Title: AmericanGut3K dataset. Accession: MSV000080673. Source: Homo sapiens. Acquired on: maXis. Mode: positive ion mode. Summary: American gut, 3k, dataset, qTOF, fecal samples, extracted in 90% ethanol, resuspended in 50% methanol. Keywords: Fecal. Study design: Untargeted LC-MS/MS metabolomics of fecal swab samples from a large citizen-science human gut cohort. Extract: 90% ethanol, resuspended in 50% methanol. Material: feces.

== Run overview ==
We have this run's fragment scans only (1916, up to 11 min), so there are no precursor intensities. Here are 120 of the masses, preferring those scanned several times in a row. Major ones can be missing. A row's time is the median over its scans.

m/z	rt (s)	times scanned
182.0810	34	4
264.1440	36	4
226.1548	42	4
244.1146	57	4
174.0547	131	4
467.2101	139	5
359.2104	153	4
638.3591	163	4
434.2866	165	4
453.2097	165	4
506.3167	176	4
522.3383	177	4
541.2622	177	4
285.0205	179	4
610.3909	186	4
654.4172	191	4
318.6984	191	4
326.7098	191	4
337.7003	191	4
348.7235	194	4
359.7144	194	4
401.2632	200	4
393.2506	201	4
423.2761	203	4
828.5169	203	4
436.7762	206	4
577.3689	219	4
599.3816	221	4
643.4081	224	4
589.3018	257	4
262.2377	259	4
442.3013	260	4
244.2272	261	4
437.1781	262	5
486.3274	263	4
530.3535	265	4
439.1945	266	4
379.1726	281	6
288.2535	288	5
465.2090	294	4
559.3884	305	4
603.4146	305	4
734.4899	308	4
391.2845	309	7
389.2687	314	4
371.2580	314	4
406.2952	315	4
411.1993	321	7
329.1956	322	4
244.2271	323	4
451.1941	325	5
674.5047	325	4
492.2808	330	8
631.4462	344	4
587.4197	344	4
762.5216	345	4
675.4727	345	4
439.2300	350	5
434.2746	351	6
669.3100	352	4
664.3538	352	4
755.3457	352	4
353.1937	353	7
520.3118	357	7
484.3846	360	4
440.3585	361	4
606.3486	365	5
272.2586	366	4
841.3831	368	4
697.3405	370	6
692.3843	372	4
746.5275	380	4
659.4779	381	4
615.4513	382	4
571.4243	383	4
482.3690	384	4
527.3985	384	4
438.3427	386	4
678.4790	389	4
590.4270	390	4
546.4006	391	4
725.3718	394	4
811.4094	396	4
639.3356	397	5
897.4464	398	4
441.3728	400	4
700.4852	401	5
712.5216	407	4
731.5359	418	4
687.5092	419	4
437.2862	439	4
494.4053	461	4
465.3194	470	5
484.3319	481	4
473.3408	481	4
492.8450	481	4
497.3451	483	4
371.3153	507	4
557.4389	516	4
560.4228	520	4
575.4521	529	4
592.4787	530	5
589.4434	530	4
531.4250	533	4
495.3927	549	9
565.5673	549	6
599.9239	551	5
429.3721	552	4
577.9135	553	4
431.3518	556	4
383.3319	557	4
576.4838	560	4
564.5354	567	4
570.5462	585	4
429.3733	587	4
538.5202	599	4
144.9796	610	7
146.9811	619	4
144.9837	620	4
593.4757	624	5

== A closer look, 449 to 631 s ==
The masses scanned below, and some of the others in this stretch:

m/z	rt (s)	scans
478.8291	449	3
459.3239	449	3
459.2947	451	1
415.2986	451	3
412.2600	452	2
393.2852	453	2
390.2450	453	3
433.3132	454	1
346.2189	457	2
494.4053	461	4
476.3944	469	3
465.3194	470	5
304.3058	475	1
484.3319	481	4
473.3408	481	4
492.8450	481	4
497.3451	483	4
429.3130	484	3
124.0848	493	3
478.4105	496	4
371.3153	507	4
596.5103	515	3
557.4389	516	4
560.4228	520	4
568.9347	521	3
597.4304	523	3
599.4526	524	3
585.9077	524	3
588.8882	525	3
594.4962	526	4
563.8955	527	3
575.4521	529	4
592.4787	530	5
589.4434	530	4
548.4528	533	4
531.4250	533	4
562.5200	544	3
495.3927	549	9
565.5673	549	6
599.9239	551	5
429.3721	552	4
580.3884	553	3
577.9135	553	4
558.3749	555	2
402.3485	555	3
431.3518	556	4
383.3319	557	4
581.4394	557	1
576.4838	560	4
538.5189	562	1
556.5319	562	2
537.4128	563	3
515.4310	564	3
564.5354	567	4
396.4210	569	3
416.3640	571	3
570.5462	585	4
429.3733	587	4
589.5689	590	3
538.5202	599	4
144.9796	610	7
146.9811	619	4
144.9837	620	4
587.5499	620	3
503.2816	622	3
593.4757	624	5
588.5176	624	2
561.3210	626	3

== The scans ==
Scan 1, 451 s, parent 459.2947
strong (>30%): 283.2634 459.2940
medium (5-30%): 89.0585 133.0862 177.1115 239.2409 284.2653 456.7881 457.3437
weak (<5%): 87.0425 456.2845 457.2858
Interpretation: Best ion formula, uncertain: C24H43O8+. A better scan would help confirm this.
Assigned peaks: m/z 89.0585 C4H9O2+; m/z 133.0862 C6H13O3+; m/z 283.2634 C18H35O2+; m/z 459.2940 C24H43O8+ precursor

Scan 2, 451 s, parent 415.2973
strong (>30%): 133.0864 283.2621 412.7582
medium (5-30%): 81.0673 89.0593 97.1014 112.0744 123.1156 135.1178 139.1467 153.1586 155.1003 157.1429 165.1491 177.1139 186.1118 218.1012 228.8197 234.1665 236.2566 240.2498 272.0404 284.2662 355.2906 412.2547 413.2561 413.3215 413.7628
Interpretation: By mass alone: 133.0864 C6H13O3+, 97.1014 C7H13+, 89.0593 C4H9O2+.

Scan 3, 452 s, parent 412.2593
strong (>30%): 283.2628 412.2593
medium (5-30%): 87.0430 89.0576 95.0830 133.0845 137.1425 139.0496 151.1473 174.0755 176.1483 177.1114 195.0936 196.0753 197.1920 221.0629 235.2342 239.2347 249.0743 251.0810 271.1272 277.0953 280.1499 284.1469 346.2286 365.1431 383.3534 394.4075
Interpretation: By mass alone: 151.1473 C11H19+, 139.0496 C6H7N2O2+, 87.0430 C4H7O2+.

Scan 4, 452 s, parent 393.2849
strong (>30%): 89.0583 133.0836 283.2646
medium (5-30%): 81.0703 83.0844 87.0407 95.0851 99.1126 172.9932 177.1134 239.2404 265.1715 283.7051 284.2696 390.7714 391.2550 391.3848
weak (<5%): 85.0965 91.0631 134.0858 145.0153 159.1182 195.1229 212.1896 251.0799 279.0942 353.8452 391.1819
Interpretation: By mass alone: 95.0851 C7H11+, 83.0844 C6H11+, 81.0703 C6H9+.

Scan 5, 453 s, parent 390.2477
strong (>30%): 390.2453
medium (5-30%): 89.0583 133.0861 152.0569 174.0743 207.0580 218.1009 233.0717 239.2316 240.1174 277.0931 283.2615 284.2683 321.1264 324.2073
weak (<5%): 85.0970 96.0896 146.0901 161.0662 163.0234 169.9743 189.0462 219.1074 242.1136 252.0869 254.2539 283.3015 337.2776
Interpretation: Best ion formula, uncertain: C23H36NO2S+. A better scan would help confirm this.

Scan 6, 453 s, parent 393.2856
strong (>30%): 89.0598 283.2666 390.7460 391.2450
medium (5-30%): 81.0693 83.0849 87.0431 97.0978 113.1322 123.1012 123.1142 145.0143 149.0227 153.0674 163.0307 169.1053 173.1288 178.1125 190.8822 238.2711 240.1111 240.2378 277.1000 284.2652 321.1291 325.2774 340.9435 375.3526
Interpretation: By mass alone: 113.1322 C8H17+, 89.0598 C4H9O2+, 87.0431 C4H7O2+, 83.0849 C6H11+, 81.0693 C6H9+.

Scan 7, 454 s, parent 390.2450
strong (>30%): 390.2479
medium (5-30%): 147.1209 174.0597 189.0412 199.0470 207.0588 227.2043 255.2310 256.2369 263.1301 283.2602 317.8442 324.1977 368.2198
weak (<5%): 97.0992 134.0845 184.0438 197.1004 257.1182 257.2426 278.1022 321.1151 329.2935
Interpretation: Best ion formula, uncertain: C23H36NO2S+. A better scan would help confirm this.

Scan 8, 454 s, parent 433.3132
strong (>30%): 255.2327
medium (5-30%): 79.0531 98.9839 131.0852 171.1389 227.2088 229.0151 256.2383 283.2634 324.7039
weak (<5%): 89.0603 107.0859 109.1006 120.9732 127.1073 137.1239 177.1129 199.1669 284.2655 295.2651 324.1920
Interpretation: Candidate ion formulas, none certain: C27H45O2S+ 0.60; C23H45O7+ 0.09. Assuming C27H45O2S+: fragment formulas: 283.2634 C18H35O2+, 255.2327 C16H31O2+, 131.0852 C10H11+, 109.1006 C8H13+, 107.0859 C8H11+, 79.0531 C6H7+.

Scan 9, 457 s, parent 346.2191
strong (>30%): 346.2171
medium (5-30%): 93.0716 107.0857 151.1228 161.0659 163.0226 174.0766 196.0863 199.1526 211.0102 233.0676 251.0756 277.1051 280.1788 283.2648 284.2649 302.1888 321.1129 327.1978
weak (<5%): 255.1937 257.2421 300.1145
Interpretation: By mass alone: 151.1228 C9H15N2+, 107.0857 C8H11+.

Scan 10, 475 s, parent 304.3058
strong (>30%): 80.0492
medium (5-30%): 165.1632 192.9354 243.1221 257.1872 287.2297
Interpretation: By mass alone: 80.0492 C5H6N+.

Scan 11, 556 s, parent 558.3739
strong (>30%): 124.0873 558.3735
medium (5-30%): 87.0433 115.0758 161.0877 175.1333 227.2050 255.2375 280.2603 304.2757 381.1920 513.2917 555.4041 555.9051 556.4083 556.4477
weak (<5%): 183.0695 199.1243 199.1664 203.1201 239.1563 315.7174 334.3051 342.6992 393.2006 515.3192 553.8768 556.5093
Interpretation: By mass alone: 115.0758 C6H11O2+, 87.0433 C4H7O2+.

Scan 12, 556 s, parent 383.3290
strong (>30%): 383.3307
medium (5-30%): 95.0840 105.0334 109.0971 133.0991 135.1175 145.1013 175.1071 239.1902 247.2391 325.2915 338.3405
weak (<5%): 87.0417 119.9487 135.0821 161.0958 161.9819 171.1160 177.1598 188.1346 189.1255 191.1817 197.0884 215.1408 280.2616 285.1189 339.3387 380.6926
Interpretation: Best ion formula, uncertain: C27H43O+. A better scan would help confirm this.

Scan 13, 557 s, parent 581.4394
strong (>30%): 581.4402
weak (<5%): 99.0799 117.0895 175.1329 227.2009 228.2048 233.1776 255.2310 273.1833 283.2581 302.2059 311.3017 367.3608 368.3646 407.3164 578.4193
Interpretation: Best ion formula, uncertain: C32H62NaO7+. A better scan would help confirm this.

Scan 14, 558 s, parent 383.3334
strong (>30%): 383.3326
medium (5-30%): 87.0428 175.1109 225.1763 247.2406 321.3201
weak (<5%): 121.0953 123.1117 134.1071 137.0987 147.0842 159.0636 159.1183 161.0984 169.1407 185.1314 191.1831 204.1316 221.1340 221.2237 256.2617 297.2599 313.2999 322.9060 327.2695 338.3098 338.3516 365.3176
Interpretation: Best ion formula, uncertain: C27H43O+. A better scan would help confirm this.

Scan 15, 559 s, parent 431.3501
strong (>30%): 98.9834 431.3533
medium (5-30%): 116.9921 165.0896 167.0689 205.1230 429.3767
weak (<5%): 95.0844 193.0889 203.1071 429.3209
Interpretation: Best ion formula, uncertain: C28H47O3+. A better scan would help confirm this. Some main peaks are unassigned, so the spectrum may be mixed.

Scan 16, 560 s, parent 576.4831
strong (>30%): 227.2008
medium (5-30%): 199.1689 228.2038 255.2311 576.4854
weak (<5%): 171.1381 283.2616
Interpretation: Tentatively CCCCCCCCCCCC(=O)OCCOCCOCCOCCOC(=O)CCCCCCCCCCC or a related isomer (C32H62O7, [M+NH4]+). Class: Glycerolipids.
Assigned peaks: m/z 199.1689 C12H23O2+; m/z 227.2008 C14H27O2+; m/z 255.2311 C16H31O2+; m/z 576.4854 C32H66NO7+ precursor

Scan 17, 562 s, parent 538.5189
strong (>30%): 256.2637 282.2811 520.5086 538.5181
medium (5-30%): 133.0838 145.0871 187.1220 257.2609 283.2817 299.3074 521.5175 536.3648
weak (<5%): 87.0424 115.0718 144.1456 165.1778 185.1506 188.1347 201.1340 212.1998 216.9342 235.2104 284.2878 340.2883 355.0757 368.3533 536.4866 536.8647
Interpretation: C34H68NO3+; most likely C34H67NO3 as [M+H]+. No structure assigned.

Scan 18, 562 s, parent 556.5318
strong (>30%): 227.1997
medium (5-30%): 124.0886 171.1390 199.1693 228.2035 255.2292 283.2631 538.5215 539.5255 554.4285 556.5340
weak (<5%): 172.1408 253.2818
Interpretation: The ion is C34H70NO4+. A better scan would help confirm this.
Assigned peaks: m/z 199.1693 C12H23O2+; m/z 227.1997 C14H27O2+; m/z 283.2631 C18H35O2+; m/z 538.5215 C34H68NO3+; m/z 556.5340 C34H70NO4+ precursor

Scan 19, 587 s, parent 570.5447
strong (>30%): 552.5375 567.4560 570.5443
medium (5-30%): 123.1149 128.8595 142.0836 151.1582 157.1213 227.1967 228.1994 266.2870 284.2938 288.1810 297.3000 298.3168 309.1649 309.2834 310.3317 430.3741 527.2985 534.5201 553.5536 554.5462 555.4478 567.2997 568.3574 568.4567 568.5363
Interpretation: Best ion formula, uncertain: C35H72NO4+.

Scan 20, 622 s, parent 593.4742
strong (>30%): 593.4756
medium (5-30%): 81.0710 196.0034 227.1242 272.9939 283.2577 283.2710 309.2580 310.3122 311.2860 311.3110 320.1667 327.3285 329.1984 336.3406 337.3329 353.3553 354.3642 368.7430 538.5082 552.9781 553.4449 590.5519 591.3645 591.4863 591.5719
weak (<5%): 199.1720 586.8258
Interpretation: Best ion formula, uncertain: C36H65O6+. A better scan would help confirm this.

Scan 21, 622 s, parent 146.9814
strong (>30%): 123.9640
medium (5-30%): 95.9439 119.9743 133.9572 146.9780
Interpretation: Likely inorganic or metal-containing ion. A better scan would help confirm this.

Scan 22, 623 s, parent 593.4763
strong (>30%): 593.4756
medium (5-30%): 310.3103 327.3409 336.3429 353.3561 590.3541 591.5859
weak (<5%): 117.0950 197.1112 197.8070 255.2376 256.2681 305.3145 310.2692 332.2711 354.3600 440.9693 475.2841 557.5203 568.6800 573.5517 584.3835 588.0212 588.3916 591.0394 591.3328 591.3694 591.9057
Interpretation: Best ion formula, uncertain: C36H65O6+. A better scan would help confirm this.

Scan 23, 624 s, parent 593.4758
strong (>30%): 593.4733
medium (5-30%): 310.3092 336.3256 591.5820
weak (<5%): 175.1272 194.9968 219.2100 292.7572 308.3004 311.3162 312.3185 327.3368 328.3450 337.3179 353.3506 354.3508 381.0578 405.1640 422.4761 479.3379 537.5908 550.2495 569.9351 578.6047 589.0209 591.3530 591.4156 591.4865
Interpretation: Best ion formula, uncertain: C36H65O6+. A better scan would help confirm this.

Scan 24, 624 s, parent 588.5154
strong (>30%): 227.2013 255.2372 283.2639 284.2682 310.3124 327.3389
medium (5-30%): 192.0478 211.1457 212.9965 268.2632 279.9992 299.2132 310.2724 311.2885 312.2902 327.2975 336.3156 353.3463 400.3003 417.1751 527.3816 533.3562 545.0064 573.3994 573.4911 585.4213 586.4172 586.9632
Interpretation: Best ion formula, uncertain: C34H70NO6+. A better scan would help confirm this.

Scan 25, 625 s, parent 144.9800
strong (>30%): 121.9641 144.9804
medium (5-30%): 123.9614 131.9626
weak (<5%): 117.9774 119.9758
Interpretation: Likely inorganic or metal-containing ion.

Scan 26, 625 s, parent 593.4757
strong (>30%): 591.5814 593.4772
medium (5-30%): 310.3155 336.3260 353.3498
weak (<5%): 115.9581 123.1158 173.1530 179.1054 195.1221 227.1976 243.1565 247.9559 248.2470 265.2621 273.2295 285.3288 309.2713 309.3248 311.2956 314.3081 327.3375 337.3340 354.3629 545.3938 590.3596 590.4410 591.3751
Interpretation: Best ion formula, uncertain: C36H65O6+. A better scan would help confirm this.

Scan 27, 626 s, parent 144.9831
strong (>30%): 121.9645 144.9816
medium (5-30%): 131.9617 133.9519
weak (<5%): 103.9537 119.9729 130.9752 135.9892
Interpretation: Best ion formula, uncertain: C5H2N2NaS+. A better scan would help confirm this. Some main peaks are unassigned, so the spectrum may be mixed.

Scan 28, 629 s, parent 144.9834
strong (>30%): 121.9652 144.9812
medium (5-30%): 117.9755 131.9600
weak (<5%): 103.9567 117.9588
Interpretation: Likely inorganic or metal-containing ion.

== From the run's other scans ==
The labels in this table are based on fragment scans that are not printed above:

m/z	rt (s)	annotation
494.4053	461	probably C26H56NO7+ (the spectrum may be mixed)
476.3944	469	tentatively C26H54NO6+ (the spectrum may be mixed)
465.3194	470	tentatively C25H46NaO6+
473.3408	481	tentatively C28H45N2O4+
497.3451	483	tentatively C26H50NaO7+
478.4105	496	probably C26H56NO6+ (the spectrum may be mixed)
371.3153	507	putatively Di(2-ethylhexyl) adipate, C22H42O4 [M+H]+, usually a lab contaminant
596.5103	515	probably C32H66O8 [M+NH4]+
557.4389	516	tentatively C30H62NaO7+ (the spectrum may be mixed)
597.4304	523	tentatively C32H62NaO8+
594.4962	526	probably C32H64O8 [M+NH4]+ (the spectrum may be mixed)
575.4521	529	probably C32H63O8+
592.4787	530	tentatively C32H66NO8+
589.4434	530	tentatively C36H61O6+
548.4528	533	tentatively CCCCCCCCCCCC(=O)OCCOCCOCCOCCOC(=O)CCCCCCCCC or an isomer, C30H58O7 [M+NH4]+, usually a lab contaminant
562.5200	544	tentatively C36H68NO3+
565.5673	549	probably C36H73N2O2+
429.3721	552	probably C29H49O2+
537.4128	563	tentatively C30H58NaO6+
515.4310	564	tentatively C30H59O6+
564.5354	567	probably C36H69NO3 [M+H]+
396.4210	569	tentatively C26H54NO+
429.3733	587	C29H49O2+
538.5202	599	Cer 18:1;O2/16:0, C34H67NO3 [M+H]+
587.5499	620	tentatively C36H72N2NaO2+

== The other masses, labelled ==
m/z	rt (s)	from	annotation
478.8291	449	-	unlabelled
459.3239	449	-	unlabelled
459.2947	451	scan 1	tentatively C24H43O8+
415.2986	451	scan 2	unlabelled
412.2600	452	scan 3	unlabelled
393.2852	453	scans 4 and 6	unlabelled
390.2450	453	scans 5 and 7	tentatively C23H36NO2S+
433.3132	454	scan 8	unlabelled
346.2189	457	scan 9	unlabelled
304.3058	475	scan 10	unlabelled
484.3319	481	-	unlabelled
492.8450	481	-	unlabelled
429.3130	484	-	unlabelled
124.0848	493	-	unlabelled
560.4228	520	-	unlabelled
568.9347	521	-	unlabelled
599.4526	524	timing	probably [M+Na]+ of the molecule that gives 594.4962 (C32H64O8)
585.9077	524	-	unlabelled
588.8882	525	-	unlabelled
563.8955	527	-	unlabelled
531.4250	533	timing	probably [M+H]+ of the molecule that gives 548.4528 (tentatively CCCCCCCCCCCC(=O)OCCOCCOCCOCCOC(=O)CCCCCCCCC or an isomer), usually a lab contaminant
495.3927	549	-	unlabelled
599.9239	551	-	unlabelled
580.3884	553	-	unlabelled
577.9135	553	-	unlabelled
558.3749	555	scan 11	unlabelled
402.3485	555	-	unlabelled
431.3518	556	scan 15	tentatively C28H47O3+ (the spectrum may be mixed)
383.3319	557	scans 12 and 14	tentatively C27H43O+
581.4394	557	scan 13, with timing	probably [M+Na]+ of the molecule that gives 576.4838 (C32H62O7), usually a lab contaminant
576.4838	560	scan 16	tentatively CCCCCCCCCCCC(=O)OCCOCCOCCOCCOC(=O)CCCCCCCCCCC or an isomer, C32H62O7 [M+NH4]+, usually a lab contaminant
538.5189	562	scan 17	probably C34H67NO3 [M+H]+
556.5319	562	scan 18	probably C34H70NO4+
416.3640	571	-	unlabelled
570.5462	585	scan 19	tentatively C35H72NO4+
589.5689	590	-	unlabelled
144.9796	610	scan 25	probably an inorganic or metal-containing ion
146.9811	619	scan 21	probably an inorganic or metal-containing ion
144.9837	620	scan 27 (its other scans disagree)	tentatively C5H2N2NaS+ (the spectrum may be mixed)
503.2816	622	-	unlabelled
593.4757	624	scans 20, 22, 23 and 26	tentatively C36H65O6+
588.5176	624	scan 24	tentatively C34H70NO6+
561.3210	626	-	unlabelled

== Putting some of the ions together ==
- At 526 s, 2 masses probably come from one molecule, C32H64O8: 594.4962 [M+NH4]+ and 599.4526 [M+Na]+.
- At 533 s, 2 masses probably come from one molecule, tentatively CCCCCCCCCCCC(=O)OCCOCCOCCOCCOC(=O)CCCCCCCCC or an isomer (C30H58O7), usually a lab contaminant: 548.4528 [M+NH4]+ and 531.4250 [M+H]+.
- At 560 s, 2 masses probably come from one molecule, tentatively CCCCCCCCCCCC(=O)OCCOCCOCCOCCOC(=O)CCCCCCCCCCC or an isomer (C32H62O7), usually a lab contaminant: 576.4838 [M+NH4]+ and 581.4394 [M+Na]+.